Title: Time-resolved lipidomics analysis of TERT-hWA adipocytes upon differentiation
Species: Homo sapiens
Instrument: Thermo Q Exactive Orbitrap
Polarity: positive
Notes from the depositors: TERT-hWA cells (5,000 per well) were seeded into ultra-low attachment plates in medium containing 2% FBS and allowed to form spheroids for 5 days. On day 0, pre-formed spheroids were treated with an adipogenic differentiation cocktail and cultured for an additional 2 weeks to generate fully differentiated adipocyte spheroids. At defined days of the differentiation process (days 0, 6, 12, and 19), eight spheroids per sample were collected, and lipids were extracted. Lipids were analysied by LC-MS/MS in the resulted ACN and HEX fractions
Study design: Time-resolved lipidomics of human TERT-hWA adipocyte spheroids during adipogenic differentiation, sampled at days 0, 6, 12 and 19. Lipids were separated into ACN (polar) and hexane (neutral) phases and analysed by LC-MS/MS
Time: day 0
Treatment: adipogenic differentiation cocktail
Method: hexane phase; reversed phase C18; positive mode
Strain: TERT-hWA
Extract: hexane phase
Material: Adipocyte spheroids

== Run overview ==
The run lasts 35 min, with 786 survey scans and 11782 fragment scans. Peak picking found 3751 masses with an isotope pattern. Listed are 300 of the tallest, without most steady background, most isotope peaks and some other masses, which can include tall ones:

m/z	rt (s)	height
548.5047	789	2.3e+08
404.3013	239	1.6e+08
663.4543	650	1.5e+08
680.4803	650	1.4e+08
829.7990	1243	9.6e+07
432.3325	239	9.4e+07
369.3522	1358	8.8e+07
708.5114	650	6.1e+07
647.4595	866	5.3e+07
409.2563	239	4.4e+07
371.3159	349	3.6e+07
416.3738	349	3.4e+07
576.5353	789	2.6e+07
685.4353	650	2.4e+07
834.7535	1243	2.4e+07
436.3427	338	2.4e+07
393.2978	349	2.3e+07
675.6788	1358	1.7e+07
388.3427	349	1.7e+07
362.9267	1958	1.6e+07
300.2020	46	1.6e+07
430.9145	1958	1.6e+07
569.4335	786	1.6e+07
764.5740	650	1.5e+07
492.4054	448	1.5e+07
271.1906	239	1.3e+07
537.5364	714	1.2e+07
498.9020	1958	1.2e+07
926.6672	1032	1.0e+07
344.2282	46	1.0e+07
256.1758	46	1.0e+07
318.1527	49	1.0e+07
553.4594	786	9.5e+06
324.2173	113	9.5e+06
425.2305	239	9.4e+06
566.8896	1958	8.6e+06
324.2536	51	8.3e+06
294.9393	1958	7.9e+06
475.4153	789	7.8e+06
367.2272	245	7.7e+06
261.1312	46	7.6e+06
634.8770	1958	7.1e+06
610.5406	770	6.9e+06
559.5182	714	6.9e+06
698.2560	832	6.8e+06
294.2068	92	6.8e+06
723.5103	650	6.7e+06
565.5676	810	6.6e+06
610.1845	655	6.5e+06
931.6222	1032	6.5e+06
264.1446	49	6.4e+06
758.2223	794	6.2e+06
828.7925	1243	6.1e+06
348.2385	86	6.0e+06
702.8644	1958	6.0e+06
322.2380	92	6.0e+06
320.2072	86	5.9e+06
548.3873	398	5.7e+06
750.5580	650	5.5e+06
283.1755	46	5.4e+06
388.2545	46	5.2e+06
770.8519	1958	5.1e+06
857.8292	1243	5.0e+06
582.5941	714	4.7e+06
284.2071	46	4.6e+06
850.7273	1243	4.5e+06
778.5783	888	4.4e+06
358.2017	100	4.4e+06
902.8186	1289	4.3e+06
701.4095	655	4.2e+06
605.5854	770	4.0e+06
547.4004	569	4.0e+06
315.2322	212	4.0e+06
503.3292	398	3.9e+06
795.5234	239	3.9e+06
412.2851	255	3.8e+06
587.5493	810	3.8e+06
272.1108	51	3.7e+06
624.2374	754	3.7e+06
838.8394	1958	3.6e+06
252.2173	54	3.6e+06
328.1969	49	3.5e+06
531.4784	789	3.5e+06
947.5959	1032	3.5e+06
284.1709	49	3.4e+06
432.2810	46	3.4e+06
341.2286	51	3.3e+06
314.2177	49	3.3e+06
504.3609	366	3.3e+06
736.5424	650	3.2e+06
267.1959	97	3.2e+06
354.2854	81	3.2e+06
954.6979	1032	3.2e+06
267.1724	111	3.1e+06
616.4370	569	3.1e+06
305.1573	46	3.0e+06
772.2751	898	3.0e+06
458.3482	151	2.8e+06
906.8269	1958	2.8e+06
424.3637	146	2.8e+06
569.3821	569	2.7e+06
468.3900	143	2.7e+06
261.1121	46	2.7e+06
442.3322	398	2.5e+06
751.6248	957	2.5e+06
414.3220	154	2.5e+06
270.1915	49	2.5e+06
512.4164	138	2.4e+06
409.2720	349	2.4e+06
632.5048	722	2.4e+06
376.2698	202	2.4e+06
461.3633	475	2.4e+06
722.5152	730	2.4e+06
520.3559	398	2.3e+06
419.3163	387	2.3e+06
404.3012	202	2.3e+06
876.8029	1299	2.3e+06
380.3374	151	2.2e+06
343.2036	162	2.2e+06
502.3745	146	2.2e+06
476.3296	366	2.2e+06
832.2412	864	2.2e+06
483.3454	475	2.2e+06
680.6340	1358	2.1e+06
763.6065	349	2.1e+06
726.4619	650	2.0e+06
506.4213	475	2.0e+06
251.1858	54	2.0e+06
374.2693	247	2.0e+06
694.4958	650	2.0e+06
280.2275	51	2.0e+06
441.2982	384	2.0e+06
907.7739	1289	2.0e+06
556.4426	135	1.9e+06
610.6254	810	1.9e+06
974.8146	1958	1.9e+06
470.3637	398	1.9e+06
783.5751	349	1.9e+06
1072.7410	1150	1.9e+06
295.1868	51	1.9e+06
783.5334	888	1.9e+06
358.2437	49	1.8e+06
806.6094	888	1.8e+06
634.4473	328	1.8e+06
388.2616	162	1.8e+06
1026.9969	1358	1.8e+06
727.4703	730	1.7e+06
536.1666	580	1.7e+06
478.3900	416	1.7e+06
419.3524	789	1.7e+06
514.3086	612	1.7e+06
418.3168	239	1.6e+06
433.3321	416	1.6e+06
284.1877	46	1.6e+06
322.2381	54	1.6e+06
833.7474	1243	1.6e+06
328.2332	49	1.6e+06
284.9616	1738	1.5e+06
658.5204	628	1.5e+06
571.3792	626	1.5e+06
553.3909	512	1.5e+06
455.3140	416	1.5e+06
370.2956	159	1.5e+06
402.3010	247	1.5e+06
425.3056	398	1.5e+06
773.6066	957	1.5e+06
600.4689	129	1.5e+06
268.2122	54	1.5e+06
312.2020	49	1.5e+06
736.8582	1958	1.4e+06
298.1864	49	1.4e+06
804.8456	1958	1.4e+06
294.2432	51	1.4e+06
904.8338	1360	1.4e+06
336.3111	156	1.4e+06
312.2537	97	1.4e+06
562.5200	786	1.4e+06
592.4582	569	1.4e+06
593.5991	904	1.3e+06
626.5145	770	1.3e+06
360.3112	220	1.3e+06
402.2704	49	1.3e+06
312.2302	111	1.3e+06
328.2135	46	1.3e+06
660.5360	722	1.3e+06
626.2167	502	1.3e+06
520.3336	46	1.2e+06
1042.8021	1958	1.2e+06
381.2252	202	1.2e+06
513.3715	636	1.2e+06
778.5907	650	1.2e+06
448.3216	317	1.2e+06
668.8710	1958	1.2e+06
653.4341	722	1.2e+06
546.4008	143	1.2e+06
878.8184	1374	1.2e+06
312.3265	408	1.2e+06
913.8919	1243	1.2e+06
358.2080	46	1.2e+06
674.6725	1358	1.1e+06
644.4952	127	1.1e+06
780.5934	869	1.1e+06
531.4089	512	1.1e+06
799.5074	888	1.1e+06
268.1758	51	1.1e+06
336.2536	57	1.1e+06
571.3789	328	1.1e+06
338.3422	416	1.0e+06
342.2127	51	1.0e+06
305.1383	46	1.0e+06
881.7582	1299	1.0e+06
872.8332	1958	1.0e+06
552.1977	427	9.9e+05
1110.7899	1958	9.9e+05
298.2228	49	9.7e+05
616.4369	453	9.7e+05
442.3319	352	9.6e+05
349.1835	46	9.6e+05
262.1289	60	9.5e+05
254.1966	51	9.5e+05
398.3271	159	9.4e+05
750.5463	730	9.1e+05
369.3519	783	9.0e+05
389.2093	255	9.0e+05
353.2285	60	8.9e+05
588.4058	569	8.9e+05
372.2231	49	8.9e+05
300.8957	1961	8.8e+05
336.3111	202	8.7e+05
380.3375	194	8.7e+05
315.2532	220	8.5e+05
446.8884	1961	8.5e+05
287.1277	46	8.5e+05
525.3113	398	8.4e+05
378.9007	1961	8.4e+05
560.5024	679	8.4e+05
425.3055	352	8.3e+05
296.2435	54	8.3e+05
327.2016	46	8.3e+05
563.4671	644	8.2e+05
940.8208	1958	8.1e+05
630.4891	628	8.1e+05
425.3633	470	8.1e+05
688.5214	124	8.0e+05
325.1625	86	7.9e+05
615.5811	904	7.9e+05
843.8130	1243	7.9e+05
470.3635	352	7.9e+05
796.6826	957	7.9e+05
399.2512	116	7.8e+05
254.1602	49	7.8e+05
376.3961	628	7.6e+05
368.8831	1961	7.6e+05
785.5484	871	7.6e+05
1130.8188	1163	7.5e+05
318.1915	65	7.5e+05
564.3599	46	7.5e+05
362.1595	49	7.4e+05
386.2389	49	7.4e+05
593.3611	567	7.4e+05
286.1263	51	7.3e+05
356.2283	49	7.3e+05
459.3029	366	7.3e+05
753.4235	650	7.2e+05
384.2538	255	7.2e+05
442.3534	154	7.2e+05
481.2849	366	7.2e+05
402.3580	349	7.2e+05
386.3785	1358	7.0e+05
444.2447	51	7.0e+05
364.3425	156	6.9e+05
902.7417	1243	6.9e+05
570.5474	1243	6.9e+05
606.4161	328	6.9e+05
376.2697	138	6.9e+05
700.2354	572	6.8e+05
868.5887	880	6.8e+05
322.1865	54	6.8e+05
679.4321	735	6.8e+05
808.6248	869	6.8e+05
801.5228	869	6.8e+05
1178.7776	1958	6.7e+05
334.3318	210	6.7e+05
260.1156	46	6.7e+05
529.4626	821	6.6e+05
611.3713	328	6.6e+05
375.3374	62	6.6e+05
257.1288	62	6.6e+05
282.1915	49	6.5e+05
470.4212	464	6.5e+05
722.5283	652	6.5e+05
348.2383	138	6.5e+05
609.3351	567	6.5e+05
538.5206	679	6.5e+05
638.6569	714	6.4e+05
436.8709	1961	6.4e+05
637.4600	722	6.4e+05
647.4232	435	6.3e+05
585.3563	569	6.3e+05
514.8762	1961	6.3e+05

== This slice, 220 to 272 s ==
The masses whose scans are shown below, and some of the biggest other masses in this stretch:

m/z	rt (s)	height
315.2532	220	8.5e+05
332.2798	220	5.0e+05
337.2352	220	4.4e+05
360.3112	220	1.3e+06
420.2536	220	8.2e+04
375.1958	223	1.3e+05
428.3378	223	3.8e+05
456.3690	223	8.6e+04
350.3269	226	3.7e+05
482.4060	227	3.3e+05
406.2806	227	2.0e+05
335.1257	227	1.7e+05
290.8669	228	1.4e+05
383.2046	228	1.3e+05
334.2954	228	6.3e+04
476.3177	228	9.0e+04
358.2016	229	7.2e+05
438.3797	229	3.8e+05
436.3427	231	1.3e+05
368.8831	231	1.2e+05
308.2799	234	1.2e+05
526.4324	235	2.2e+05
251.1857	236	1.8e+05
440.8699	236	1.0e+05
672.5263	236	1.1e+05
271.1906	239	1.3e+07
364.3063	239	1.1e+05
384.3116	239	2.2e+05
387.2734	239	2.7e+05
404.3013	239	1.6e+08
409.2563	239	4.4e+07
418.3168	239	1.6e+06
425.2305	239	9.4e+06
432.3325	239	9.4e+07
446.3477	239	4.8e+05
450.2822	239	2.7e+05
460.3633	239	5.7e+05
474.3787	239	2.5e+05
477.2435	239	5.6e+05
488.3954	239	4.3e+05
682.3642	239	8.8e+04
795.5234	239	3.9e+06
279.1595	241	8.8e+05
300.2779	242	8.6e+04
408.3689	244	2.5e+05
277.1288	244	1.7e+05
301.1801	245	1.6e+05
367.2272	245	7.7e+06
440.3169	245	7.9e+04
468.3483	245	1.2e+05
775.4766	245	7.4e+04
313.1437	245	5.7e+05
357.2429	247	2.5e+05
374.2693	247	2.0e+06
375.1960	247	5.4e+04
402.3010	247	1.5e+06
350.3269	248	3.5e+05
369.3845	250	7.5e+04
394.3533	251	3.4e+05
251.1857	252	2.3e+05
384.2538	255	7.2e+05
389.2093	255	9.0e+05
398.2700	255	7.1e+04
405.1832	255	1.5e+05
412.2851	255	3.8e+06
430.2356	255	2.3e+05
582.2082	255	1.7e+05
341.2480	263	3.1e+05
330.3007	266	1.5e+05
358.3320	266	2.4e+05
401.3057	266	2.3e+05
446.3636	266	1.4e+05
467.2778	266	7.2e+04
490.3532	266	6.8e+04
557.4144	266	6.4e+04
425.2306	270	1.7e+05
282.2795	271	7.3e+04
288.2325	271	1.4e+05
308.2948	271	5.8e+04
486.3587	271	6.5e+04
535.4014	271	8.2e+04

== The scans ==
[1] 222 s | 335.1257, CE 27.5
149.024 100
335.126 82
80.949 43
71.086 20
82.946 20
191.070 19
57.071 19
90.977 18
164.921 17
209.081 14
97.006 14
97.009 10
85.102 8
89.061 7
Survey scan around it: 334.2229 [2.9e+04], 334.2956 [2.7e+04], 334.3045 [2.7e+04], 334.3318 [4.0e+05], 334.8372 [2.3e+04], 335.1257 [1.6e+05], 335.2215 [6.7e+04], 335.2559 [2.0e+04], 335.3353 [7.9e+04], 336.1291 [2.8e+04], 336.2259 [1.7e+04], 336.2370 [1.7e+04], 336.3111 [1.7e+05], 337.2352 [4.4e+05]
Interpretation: [M+Na]+ of C19H20O4; probably Benzyl butyl phthalate, CCCCOC(=O)c1ccccc1C(=O)OCc1ccccc1 or a near isomer. Another ion of the same compound would help confirm this. The spectrum may be mixed.
Peaks: m/z 57.071 C4H9+; m/z 71.086 C5H11+; m/z 85.102 C6H13+; m/z 149.024 C8H5O3+; m/z 191.070 C11H11O3+; m/z 209.081 C11H13O4+; m/z 335.126 precursor

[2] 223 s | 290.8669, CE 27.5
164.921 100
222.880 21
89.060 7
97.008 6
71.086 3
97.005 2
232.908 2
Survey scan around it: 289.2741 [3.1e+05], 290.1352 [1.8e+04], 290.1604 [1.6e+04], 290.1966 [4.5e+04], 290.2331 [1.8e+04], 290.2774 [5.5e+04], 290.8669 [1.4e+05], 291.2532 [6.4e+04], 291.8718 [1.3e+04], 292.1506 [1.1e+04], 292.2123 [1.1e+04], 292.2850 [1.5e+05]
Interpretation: Likely inorganic or metal-containing ion.

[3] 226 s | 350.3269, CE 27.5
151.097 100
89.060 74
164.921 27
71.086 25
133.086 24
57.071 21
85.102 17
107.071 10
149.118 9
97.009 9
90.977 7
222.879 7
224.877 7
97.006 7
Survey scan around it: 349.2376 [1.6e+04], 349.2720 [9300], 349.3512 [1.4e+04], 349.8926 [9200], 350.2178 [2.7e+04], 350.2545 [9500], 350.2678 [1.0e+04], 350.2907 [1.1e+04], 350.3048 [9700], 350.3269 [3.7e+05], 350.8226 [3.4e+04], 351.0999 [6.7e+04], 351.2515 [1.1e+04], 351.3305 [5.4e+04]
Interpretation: C19H44NO4+; most likely C19H40O4 as [M+NH4]+. No structure assigned. Class: Organooxygen compounds.
Ranked candidates for C19H40O4 [M+NH4]+: 2-[2-(2-tridecoxyethoxy)ethoxy]ethanol, CCCCCCCCCCCCCOCCOCCOCCO: 49%; 2-[2-(2-tridecan-2-yloxyethoxy)ethoxy]ethanol, CCCCCCCCCCCC(C)OCCOCCOCCO: 5%; none of these: 46%
Peaks: m/z 57.071 C4H9+; m/z 71.086 C5H11+; m/z 85.102 C6H13+; m/z 107.071 C4H11O3+; m/z 149.118 C7H17O3+; m/z 151.097 C6H15O4+

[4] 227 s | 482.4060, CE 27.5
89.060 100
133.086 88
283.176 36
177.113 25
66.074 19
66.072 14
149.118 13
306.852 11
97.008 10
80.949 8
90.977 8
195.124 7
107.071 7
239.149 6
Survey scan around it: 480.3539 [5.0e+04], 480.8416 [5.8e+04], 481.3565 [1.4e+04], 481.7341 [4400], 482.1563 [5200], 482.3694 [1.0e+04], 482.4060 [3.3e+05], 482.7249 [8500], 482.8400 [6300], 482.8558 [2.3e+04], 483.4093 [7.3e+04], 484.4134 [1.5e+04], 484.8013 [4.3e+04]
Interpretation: C25H56NO7+; most likely C25H52O7 as [M+NH4]+. No structure assigned.
Ranked candidates for C25H52O7 [M+NH4]+: CCCCCCCCCCCCCOCCOCCOCCOCCOCCOCCO: 27%; CCCCCCCCCCCC(C)OCCOCCOCCOCCOCCOCCO (in silico): 8%; none of these: 65%
Peaks: m/z 107.071 C4H11O3+; m/z 149.118 C7H17O3+; m/z 195.124 C8H19O5+; m/z 239.149 C10H23O6+; m/z 283.176 C12H27O7+

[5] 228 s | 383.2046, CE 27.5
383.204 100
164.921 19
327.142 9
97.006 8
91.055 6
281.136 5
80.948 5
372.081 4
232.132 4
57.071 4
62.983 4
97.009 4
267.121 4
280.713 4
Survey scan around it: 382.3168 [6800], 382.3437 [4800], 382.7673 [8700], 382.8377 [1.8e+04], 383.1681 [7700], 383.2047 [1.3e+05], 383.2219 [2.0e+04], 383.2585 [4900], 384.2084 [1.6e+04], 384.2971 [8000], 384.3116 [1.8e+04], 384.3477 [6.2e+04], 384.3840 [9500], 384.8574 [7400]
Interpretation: Ion formula probably C18H32NaO7+.

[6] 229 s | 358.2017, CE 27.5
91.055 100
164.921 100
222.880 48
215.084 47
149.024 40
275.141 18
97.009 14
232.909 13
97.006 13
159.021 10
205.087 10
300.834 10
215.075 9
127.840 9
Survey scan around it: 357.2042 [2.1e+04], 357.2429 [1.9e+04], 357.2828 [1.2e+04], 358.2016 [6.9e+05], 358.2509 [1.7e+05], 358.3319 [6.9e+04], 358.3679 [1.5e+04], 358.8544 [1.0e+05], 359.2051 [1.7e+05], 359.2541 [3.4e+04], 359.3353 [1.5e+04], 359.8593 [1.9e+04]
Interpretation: Ion formula probably C21H28NO4+. This spectrum alone may not be enough to confirm it. Some main peaks are unassigned, so the spectrum may be mixed.

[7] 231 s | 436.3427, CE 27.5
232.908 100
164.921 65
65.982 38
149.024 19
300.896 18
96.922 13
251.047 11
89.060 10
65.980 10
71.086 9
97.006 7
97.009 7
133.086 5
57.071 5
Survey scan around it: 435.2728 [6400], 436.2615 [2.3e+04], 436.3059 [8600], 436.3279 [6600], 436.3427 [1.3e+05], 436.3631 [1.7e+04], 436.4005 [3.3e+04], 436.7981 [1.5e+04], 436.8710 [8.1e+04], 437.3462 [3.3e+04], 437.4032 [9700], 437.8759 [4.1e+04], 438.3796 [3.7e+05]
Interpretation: Ion formula probably C26H46NO4+. Some main peaks are unassigned, so the spectrum may be mixed.

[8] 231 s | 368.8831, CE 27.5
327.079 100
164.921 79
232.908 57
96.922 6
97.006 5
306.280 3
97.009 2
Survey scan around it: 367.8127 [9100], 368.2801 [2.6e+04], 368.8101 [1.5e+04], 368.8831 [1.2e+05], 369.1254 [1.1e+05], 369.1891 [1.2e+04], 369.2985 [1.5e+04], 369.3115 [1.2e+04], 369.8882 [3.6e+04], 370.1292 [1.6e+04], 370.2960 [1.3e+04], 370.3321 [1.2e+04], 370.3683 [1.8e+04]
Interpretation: Likely inorganic or metal-containing ion. The spectrum may be mixed.

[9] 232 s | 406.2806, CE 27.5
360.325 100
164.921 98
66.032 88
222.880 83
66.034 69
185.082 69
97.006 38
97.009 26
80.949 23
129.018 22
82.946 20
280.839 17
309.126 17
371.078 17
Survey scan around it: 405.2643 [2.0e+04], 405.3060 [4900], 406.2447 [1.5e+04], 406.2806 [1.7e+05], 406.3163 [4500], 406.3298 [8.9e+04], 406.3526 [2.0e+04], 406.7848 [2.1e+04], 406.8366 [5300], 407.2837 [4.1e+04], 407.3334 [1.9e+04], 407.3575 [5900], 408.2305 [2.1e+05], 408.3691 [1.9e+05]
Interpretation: Ion formula probably C20H40NO7+. A better scan would help confirm this. Some main peaks are unassigned, so the spectrum may be mixed.

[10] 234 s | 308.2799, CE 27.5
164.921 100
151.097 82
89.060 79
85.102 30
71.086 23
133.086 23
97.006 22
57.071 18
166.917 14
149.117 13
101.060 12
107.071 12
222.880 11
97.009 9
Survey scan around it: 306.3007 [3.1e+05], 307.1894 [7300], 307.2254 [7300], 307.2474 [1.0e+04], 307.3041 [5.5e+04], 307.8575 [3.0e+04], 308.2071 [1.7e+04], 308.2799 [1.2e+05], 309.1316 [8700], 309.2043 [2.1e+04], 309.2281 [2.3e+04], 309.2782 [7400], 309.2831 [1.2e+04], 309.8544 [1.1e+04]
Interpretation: C16H38NO4+; most likely C16H34O4 as [M+NH4]+. No structure assigned. Class: Organooxygen compounds.
Ranked candidates for C16H34O4 [M+NH4]+: 2-[2-(2-decoxyethoxy)ethoxy]ethanol, CCCCCCCCCCOCCOCCOCCO: 22%; 2-[2-(2-decan-2-yloxyethoxy)ethoxy]ethanol, CCCCCCCCC(C)OCCOCCOCCO: 16%; 2-[2-[2-(3-methylnonoxy)ethoxy]ethoxy]ethanol, CCCCCCC(C)CCOCCOCCOCCO: 3%; 2-[2-(2-decan-3-yloxyethoxy)ethoxy]ethanol, CCCCCCCC(CC)OCCOCCOCCO: 3%; none of these: 56%
Peaks: m/z 57.071 C4H9+; m/z 71.086 C5H11+; m/z 85.102 C6H13+; m/z 101.060 C5H9O2+; m/z 107.071 C4H11O3+; m/z 149.117 C7H17O3+; m/z 151.097 C6H15O4+

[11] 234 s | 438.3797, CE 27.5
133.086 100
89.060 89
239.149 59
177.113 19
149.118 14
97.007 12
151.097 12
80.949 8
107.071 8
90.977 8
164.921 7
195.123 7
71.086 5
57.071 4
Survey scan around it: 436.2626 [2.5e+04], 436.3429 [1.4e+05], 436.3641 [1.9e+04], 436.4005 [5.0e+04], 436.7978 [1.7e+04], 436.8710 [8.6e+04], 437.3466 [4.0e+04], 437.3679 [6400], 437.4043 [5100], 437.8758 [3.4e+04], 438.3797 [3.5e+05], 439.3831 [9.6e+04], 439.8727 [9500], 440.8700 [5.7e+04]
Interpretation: C23H52NO6+; most likely C23H48O6 as [M+NH4]+. No structure assigned.
Ranked candidates for C23H48O6 [M+NH4]+: 2-[2-[2-[2-(2-tridecoxyethoxy)ethoxy]ethoxy]ethoxy]ethanol, CCCCCCCCCCCCCOCCOCCOCCOCCOCCO: 13%; CCCCCCCCCCCC(C)OCCOCCOCCOCCOCCO (in silico): 8%; CCCCCCCC(CCCCC)OCCOCCOCCOCCOCCO: 3%; none of these: 76%
Peaks: m/z 71.086 C5H11+; m/z 107.071 C4H11O3+; m/z 149.118 C7H17O3+; m/z 151.097 C6H15O4+; m/z 195.123 C8H19O5+; m/z 239.149 C10H23O6+

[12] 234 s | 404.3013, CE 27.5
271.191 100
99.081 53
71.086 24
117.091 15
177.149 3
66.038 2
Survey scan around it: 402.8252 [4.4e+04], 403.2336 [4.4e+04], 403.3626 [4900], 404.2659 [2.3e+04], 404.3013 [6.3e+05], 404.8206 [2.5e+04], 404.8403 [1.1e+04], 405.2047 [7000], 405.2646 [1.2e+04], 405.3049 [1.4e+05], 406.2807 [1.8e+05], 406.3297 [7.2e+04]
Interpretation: Composition C21H42NO6+; not identified further.
Peaks: m/z 71.086 C5H11+; m/z 99.081 C6H11O+; m/z 117.091 C6H13O2+; m/z 271.191 C15H27O4+

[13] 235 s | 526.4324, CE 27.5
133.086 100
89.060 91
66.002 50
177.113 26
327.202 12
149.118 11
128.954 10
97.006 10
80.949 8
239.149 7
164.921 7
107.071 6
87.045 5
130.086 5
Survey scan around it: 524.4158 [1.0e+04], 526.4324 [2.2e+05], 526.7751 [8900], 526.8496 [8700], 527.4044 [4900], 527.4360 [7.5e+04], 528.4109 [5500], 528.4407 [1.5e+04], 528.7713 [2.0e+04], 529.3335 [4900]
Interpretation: C27H60NO8+; most likely C27H56O8 as [M+NH4]+. No structure assigned.
Ranked candidates for C27H56O8 [M+NH4]+: CCCCCCCCCCCCCOCCOCCOCCOCCOCCOCCOCCO: 27%; CC(C)CCCCCCCCCCOCCOCCOCCOCCOCCOCCOCCO: 7%; CCCCCCCCCCCC(C)OCCOCCOCCOCCOCCOCCOCCO (in silico): 4%; none of these: 62%
Peaks: m/z 87.045 C4H7O2+; m/z 107.071 C4H11O3+; m/z 149.118 C7H17O3+; m/z 239.149 C10H23O6+; m/z 327.202 C14H31O8+

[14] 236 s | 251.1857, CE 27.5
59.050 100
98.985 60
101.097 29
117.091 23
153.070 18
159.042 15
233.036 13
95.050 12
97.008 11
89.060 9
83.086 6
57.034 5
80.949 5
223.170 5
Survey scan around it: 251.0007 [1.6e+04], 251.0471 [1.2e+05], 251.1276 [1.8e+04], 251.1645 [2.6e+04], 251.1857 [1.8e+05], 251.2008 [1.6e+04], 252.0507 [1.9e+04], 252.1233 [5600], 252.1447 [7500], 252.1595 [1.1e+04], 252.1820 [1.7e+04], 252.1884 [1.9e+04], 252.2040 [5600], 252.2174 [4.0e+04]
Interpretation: C12H27O5+; most likely C12H26O5 as [M+H]+. No structure assigned.
Ranked candidates for C12H26O5 [M+H]+: Tetrapropylene glycol, CC(O)COC(C)COC(C)COC(C)CO: 31%; 1-[2-[2-(2-hydroxypropoxy)propoxy]propoxy]propan-2-ol, CC(O)COCC(C)OCC(C)OCC(C)O: 6%; 3-[3-[3-(3-hydroxypropoxy)propoxy]propoxy]propan-1-ol, OCCCOCCCOCCCOCCCO: 5%; CC(O)COC(C)COCC(C)OCC(C)O: 3%; none of these: 55%
Peaks: m/z 57.034 C3H5O+; m/z 59.050 C3H7O+; m/z 83.086 C6H11+; m/z 89.060 C4H9O2+; m/z 95.050 C6H7O+; m/z 101.097 C6H13O+; m/z 117.091 C6H13O2+

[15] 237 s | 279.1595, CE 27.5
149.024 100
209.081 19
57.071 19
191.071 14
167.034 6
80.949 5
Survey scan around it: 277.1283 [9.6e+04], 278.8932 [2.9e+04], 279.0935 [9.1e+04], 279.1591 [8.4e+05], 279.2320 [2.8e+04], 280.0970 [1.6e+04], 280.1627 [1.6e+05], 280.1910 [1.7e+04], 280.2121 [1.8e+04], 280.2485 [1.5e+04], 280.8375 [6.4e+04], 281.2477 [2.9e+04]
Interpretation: C16H23O4+; most likely C16H22O4 as [M+H]+. No structure assigned.
Ranked candidates for C16H22O4 [M+H]+: 2-O-pentan-2-yl 1-O-propyl benzene-1,2-dicarboxylate, CCCOC(=O)c1ccccc1C(=O)OC(C)CCC: 6%; Dibutyl phthalate, CCCCOC(=O)c1ccccc1C(=O)OCCCC: 4%; Diisobutyl phthalate, CC(C)COC(=O)c1ccccc1C(=O)OCC(C)C: 3%; none of these: 87%
Peaks: m/z 57.071 C4H9+; m/z 149.024 C8H5O3+; m/z 167.034 C8H7O4+; m/z 191.071 C11H11O3+ loss of C5H12O; m/z 209.081 C11H13O4+ loss of C5H10

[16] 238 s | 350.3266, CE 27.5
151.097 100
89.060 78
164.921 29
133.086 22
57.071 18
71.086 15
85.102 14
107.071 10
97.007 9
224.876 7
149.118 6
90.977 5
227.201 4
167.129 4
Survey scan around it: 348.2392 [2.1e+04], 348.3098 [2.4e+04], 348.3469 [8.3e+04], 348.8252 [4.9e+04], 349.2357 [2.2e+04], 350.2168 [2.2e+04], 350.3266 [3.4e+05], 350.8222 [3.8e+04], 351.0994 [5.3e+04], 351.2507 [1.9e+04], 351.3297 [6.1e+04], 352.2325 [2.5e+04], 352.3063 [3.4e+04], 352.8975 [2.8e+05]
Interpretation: C19H44NO4+; most likely C19H40O4 as [M+NH4]+. No structure assigned. Class: Organooxygen compounds.
Ranked candidates for C19H40O4 [M+NH4]+: 2-[2-(2-tridecoxyethoxy)ethoxy]ethanol, CCCCCCCCCCCCCOCCOCCOCCO: 49%; 2-[2-(2-tridecan-2-yloxyethoxy)ethoxy]ethanol, CCCCCCCCCCCC(C)OCCOCCOCCO: 5%; none of these: 46%
Peaks: m/z 57.071 C4H9+; m/z 71.086 C5H11+; m/z 85.102 C6H13+; m/z 107.071 C4H11O3+; m/z 149.118 C7H17O3+; m/z 151.097 C6H15O4+

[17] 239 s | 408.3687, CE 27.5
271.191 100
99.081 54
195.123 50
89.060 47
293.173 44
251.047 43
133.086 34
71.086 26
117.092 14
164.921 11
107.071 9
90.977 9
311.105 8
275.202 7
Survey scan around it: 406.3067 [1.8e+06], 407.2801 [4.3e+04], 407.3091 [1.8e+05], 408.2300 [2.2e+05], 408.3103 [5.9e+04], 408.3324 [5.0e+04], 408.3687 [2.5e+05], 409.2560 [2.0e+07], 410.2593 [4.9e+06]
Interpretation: Ion formula probably C22H50NO5+. This spectrum alone may not be enough to confirm it. The spectrum may be mixed.
Ranked candidates for C22H46O5 [M+NH4]+: 2-[2-[2-(2-tetradecoxyethoxy)ethoxy]ethoxy]ethanol, CCCCCCCCCCCCCCOCCOCCOCCOCCO: 19%; none of these: 81%
Peaks: m/z 71.086 C5H11+; m/z 99.081 C6H11O+; m/z 107.071 C4H11O3+; m/z 117.092 C6H13O2+; m/z 195.123 C8H19O5+

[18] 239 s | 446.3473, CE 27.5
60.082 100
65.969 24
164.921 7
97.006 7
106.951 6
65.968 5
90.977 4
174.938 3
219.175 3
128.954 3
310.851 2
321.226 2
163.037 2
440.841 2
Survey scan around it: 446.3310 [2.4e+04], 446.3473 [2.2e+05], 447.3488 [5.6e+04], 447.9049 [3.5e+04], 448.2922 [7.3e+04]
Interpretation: Ion formula probably C22H49NNaO6+. Another ion of the same compound would help confirm this.
Peaks: m/z 60.082 C3H10N+

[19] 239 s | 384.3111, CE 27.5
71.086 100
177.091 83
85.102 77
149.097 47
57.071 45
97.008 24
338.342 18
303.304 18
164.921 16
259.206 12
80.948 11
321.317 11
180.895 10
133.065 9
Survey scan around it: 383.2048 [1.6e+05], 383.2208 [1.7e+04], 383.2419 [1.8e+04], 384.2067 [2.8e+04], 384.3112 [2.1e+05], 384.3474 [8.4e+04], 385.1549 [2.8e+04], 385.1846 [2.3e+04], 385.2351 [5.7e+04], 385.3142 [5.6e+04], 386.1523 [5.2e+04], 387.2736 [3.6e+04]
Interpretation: Ion formula probably C22H42NO4+.
Peaks: m/z 57.071 C4H9+; m/z 71.086 C5H11+; m/z 85.102 C6H13+; m/z 133.065 C9H9O+; m/z 149.097 C10H13O+; m/z 177.091 C11H13O2+

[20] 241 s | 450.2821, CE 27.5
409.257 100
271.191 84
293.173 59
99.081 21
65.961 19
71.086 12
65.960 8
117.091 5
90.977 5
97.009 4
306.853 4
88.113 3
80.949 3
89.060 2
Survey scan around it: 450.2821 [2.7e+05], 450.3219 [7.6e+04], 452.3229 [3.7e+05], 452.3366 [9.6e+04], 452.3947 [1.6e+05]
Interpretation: Composition C23H41NNaO6+; not identified further. Another ion of the same compound would help confirm this.
Peaks: m/z 71.086 C5H11+; m/z 99.081 C6H11O+; m/z 117.091 C6H13O2+; m/z 271.191 C15H27O4+; m/z 293.173 C15H26NaO4+; m/z 409.257 C21H38NaO6+ loss of C2H3N

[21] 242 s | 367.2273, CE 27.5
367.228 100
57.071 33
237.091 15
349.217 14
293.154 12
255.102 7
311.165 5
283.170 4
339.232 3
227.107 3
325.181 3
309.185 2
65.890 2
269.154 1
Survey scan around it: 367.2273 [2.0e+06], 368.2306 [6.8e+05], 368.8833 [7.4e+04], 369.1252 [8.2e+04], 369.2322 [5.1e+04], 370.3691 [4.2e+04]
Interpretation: Composition C24H31O3+; not identified further.
Peaks: m/z 57.071 C4H9+; m/z 227.107 C15H15O2+; m/z 237.091 C16H13O2+; m/z 255.102 C16H15O3+; m/z 283.170 C19H23O2+ loss of C5H8O; m/z 293.154 C20H21O2+ loss of C4H10O; m/z 309.185 C21H25O2+ loss of C3H6O; m/z 311.165 C20H23O3+ loss of C4H8; m/z 325.181 C21H25O3+ loss of C3H6; m/z 339.232 C23H31O2+ loss of CO; m/z 349.217 C24H29O2+ loss of H2O; m/z 367.228 precursor

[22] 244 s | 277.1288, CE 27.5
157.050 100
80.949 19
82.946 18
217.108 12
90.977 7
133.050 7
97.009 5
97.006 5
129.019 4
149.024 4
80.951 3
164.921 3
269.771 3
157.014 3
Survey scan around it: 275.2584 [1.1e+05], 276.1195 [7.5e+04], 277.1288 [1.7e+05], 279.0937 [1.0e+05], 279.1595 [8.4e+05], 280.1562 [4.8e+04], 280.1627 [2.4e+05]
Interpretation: Likely Triethyl citrate, CCOC(=O)CC(O)(CC(=O)OCC)C(=O)OCC (C12H20O7, [M+H]+).
Ranked candidates for C12H20O7 [M+H]+: Triethyl citrate, CCOC(=O)CC(O)(CC(=O)OCC)C(=O)OCC: 87%; none of these: 13%
Peaks: m/z 129.019 C5H5O4+; m/z 133.050 C5H9O4+; m/z 157.050 C7H9O4+; m/z 217.108 C10H17O5+ loss of C2H4O2

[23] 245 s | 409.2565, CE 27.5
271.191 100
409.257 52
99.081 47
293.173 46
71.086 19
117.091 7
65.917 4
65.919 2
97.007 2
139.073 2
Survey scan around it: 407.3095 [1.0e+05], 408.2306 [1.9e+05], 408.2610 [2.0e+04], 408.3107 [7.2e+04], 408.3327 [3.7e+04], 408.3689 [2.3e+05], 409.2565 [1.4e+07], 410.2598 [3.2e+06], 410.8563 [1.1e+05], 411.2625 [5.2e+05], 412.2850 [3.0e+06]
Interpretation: Elutes with scan 12, and together they fit one molecule, C21H38O6, as [M+NH4]+ there and [M+Na]+ here. [M+Na]+, C21H38O6, CCCCCC(=O)OCC(COC(=O)CCCCC)OC(=O)CCCCC, Tricaproin (C6:0) [level 2] No standard was run, so an isomer is possible.
Peaks: m/z 71.086 C5H11+ (*CCCCC); m/z 99.081 C6H11O+ (*C(=O)CCCCC); m/z 139.073 C6H12NaO2+; m/z 271.191 C15H27O4+; m/z 293.173 C15H26NaO4+; m/z 409.257 precursor

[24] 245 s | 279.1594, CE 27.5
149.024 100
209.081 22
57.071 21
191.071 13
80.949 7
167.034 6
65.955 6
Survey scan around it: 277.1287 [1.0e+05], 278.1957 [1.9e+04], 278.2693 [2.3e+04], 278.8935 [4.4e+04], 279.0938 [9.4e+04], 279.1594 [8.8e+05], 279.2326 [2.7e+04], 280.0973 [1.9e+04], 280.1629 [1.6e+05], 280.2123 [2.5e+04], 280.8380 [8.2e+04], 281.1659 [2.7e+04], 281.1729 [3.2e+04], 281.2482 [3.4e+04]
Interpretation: C16H23O4+; most likely C16H22O4 as [M+H]+. No structure assigned. Class: Benzene and substituted derivatives.
Ranked candidates for C16H22O4 [M+H]+: 2-O-pentan-2-yl 1-O-propyl benzene-1,2-dicarboxylate, CCCOC(=O)c1ccccc1C(=O)OC(C)CCC: 6%; Dibutyl phthalate, CCCCOC(=O)c1ccccc1C(=O)OCCCC: 4%; Diisobutyl phthalate, CC(C)COC(=O)c1ccccc1C(=O)OCC(C)C: 3%; none of these: 87%
Peaks: m/z 57.071 C4H9+; m/z 149.024 C8H5O3+; m/z 167.034 C8H7O4+; m/z 191.071 C11H11O3+ loss of C5H12O; m/z 209.081 C11H13O4+ loss of C5H10

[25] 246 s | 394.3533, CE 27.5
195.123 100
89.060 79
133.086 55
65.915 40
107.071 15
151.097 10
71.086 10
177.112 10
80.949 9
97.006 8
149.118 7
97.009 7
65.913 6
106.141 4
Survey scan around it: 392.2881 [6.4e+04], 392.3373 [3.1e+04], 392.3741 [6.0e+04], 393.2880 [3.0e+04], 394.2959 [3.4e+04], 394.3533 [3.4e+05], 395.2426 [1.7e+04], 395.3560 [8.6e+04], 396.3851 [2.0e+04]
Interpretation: C21H48NO5+; most likely C21H44O5 as [M+NH4]+. No structure assigned. Class: Organooxygen compounds.
Ranked candidates for C21H44O5 [M+NH4]+: 2-[2-[2-(2-tridecoxyethoxy)ethoxy]ethoxy]ethanol, CCCCCCCCCCCCCOCCOCCOCCOCCO: 13%; 2-[2-[2-(2-tridecan-7-yloxyethoxy)ethoxy]ethoxy]ethanol, CCCCCCC(CCCCCC)OCCOCCOCCOCCO: 6%; CCCCCCCCCCCC(C)OCCOCCOCCOCCO (in silico): 4%; none of these: 77%
Peaks: m/z 71.086 C5H11+; m/z 107.071 C4H11O3+; m/z 149.118 C7H17O3+; m/z 151.097 C6H15O4+; m/z 195.123 C8H19O5+

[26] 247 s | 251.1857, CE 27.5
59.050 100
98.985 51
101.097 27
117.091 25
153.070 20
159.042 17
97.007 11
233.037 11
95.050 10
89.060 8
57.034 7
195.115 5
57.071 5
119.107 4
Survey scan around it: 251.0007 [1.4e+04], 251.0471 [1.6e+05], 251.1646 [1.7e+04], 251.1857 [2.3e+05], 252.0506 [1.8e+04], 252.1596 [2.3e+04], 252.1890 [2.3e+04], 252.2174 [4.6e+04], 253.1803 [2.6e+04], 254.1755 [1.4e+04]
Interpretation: C12H27O5+; most likely C12H26O5 as [M+H]+. No structure assigned. Class: Organooxygen compounds.
Ranked candidates for C12H26O5 [M+H]+: Tetrapropylene glycol, CC(O)COC(C)COC(C)COC(C)CO: 31%; 1-[2-[2-(2-hydroxypropoxy)propoxy]propoxy]propan-2-ol, CC(O)COCC(C)OCC(C)OCC(C)O: 6%; 3-[3-[3-(3-hydroxypropoxy)propoxy]propoxy]propan-1-ol, OCCCOCCCOCCCOCCCO: 5%; CC(O)COC(C)COCC(C)OCC(C)O: 3%; none of these: 55%
Peaks: m/z 57.034 C3H5O+; m/z 57.071 C4H9+; m/z 59.050 C3H7O+; m/z 89.060 C4H9O2+; m/z 95.050 C6H7O+; m/z 101.097 C6H13O+; m/z 117.091 C6H13O2+; m/z 119.107 C6H15O2+

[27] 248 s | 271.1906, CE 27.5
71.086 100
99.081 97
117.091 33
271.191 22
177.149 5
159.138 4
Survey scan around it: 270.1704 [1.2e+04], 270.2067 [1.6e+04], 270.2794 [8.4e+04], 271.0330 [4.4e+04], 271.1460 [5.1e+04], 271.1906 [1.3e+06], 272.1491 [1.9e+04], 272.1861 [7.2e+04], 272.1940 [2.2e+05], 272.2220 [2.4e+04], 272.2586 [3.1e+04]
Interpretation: Comes out with scan 23, whose fragments include this mass, so it may be a piece formed before the scan. From this scan alone: Composition C15H27O4+; not identified further.
Ranked candidates: 2,3-dihexanoyl-glycerol, CCCCCC(=O)OCC(CO)OC(=O)CCCCC as [M+H-H2O]+: 12%; 3-hexanoyloxyprop-2-enyl hexanoate, CCCCCC(=O)OC=CCOC(=O)CCCCC as [M+H]+: 9%; none of these: 79%
Peaks: m/z 71.086 C5H11+; m/z 99.081 C6H11O+; m/z 117.091 C6H13O2+; m/z 177.149 C9H21O3+ loss of C6H6O; m/z 271.191 precursor

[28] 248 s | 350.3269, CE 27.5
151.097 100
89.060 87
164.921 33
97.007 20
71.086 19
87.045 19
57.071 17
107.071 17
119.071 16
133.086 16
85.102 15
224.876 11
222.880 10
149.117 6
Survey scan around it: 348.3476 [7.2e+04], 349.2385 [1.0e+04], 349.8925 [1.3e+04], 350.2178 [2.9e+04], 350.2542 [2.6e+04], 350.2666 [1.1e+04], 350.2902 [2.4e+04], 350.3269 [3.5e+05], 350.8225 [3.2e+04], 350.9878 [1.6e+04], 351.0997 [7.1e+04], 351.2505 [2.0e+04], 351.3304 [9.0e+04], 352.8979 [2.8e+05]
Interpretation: C19H44NO4+; most likely C19H40O4 as [M+NH4]+. No structure assigned. Class: Organooxygen compounds.
Ranked candidates for C19H40O4 [M+NH4]+: 2-[2-(2-tridecoxyethoxy)ethoxy]ethanol, CCCCCCCCCCCCCOCCOCCOCCO: 49%; 2-[2-(2-tridecan-2-yloxyethoxy)ethoxy]ethanol, CCCCCCCCCCCC(C)OCCOCCOCCO: 5%; none of these: 46%
Peaks: m/z 57.071 C4H9+; m/z 71.086 C5H11+; m/z 85.102 C6H13+; m/z 87.045 C4H7O2+; m/z 107.071 C4H11O3+; m/z 119.071 C5H11O3+; m/z 149.117 C7H17O3+; m/z 151.097 C6H15O4+

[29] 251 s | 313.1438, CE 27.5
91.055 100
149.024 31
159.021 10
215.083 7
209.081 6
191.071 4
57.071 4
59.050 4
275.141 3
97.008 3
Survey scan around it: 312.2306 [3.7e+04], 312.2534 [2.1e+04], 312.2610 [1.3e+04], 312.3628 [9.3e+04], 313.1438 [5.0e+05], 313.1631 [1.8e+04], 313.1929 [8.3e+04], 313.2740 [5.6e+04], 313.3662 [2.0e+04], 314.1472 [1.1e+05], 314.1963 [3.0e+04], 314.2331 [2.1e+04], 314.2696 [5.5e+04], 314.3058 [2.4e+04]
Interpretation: Composition C19H21O4+; not identified further. Possibly formed in the source.
Peaks: m/z 91.055 C7H7+; m/z 149.024 C8H5O3+; m/z 191.071 C11H11O3+; m/z 209.081 C11H13O4+

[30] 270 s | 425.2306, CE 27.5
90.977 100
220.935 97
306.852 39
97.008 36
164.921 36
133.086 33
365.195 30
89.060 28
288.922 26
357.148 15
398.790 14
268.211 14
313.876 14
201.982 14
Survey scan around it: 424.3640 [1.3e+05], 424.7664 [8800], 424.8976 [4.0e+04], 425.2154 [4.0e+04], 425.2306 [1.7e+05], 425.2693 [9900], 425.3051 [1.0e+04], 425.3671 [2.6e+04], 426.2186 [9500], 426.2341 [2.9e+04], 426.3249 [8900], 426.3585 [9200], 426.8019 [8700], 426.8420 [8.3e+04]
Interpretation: Composition C21H38KO6+; not identified further. Another ion of the same compound would help confirm this. Some main peaks are unassigned, so the spectrum may be mixed.

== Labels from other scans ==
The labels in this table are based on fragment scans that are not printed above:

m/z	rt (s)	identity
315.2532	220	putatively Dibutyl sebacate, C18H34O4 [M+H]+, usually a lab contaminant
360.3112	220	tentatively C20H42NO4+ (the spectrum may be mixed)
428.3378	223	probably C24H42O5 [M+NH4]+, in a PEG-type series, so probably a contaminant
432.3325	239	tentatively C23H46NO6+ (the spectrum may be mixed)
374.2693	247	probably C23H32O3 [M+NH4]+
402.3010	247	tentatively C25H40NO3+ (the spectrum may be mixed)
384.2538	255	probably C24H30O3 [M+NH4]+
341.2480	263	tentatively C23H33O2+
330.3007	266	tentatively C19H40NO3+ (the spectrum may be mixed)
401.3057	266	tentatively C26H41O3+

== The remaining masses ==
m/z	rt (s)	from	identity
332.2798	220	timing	probably [M+NH4]+ of the molecule that gives 315.2532 (putatively Dibutyl sebacate), usually a lab contaminant
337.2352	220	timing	probably [M+Na]+ of the molecule that gives 315.2532 (putatively Dibutyl sebacate), usually a lab contaminant
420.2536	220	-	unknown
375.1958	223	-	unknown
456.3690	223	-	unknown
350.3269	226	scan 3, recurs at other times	probably C19H40O4 [M+NH4]+ (perhaps background, or a peak's tail)
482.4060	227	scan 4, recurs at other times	probably C25H52O7 [M+NH4]+ (perhaps background, or a peak's tail)
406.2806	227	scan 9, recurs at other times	tentatively C20H40NO7+ (the spectrum may be mixed) (perhaps background, or a peak's tail)
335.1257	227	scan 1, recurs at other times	likely Benzyl butyl phthalate or an isomer, C19H20O4 [M+Na]+ (the spectrum may be mixed), usually a lab contaminant (perhaps background, or a peak's tail)
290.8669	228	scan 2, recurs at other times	probably an inorganic or metal-containing ion (perhaps background, or a peak's tail)
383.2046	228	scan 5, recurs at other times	tentatively C18H32NaO7+ (perhaps background, or a peak's tail)
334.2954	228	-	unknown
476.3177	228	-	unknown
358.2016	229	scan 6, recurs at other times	tentatively C21H28NO4+ (the spectrum may be mixed) (perhaps background, or a peak's tail)
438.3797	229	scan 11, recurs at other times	probably C23H48O6 [M+NH4]+ (perhaps background, or a peak's tail)
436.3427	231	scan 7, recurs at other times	tentatively C26H46NO4+ (the spectrum may be mixed) (perhaps background, or a peak's tail)
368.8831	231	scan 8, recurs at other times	probably an inorganic or metal-containing ion (perhaps background, or a peak's tail)
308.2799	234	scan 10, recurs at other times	probably C16H34O4 [M+NH4]+ (perhaps background, or a peak's tail)
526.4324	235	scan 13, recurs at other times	probably C27H56O8 [M+NH4]+ (perhaps background, or a peak's tail)
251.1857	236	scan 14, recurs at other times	probably C12H26O5 [M+H]+ (perhaps background, or a peak's tail)
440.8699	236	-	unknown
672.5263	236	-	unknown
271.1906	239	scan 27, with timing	C15H27O4+, probably an in-source fragment of the molecule that gives 409.2563 (putatively Tricaproin (C6:0)), often an added standard
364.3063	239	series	probably a PEG-type polymer or detergent, one of a series 44.026 Da apart in neutral mass
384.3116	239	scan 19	tentatively C22H42NO4+, in a PEG-type series, so probably a contaminant
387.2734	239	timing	probably [M+H]+ of the molecule that gives 409.2563 (putatively Tricaproin (C6:0)), often an added standard
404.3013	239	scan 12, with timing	probably [M+NH4]+ of the molecule that gives 409.2563 (putatively Tricaproin (C6:0)), often an added standard
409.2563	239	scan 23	putatively Tricaproin (C6:0), C21H38O6 [M+Na]+, often an added standard
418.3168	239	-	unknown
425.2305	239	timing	probably [M+K]+ of the molecule that gives 409.2563 (putatively Tricaproin (C6:0)), often an added standard
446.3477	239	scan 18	tentatively C22H49NNaO6+
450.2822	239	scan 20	probably C23H41NNaO6+
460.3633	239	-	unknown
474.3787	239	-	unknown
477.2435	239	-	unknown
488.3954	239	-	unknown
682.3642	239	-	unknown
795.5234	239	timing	probably [2M+Na]+ of the molecule that gives 409.2563 (putatively Tricaproin (C6:0)), often an added standard
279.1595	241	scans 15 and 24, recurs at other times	probably C16H22O4 [M+H]+ (perhaps background, or a peak's tail)
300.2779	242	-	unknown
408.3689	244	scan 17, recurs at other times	tentatively C22H50NO5+ (the spectrum may be mixed) (perhaps background, or a peak's tail)
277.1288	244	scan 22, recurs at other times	likely Triethyl citrate, C12H20O7 [M+H]+, usually a lab contaminant (perhaps background, or a peak's tail)
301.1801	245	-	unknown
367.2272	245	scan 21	C24H31O3+
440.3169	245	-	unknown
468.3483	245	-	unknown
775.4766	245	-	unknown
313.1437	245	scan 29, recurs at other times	C19H21O4+ (perhaps background, or a peak's tail)
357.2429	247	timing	probably [M+H]+ of the molecule that gives 374.2693 (C23H32O3)
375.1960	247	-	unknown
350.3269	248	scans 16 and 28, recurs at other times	probably C19H40O4 [M+NH4]+ (perhaps background, or a peak's tail)
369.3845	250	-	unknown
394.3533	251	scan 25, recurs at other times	probably C21H44O5 [M+NH4]+ (perhaps background, or a peak's tail)
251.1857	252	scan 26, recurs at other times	probably C12H26O5 [M+H]+ (perhaps background, or a peak's tail)
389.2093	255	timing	probably [M+Na]+ of the molecule that gives 384.2538 (C24H30O3)
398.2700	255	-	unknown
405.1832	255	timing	probably [M+K]+ of the molecule that gives 384.2538 (C24H30O3)
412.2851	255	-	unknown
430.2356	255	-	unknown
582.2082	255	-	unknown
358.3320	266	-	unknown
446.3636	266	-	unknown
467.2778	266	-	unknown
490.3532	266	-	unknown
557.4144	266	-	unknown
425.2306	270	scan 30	probably C21H38KO6+ (the spectrum may be mixed)
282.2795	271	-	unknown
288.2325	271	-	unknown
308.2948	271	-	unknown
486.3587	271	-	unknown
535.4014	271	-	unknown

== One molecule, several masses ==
- At 220 s, 3 masses probably come from one molecule, putatively Dibutyl sebacate (C18H34O4), usually a lab contaminant: 315.2532 [M+H]+, 337.2352 [M+Na]+ and 332.2798 [M+NH4]+.
- At 239 s, 6 masses probably come from one molecule, putatively Tricaproin (C6:0) (C21H38O6), often an added standard: 409.2563 [M+Na]+, 387.2734 [M+H]+, 404.3013 [M+NH4]+, 425.2305 [M+K]+, 795.5234 [2M+Na]+ and 271.1906 fragment.
- At 247 s, 2 masses probably come from one molecule, C23H32O3: 374.2693 [M+NH4]+ and 357.2429 [M+H]+.
- At 255 s, 3 masses probably come from one molecule, C24H30O3: 384.2538 [M+NH4]+, 389.2093 [M+Na]+ and 405.1832 [M+K]+.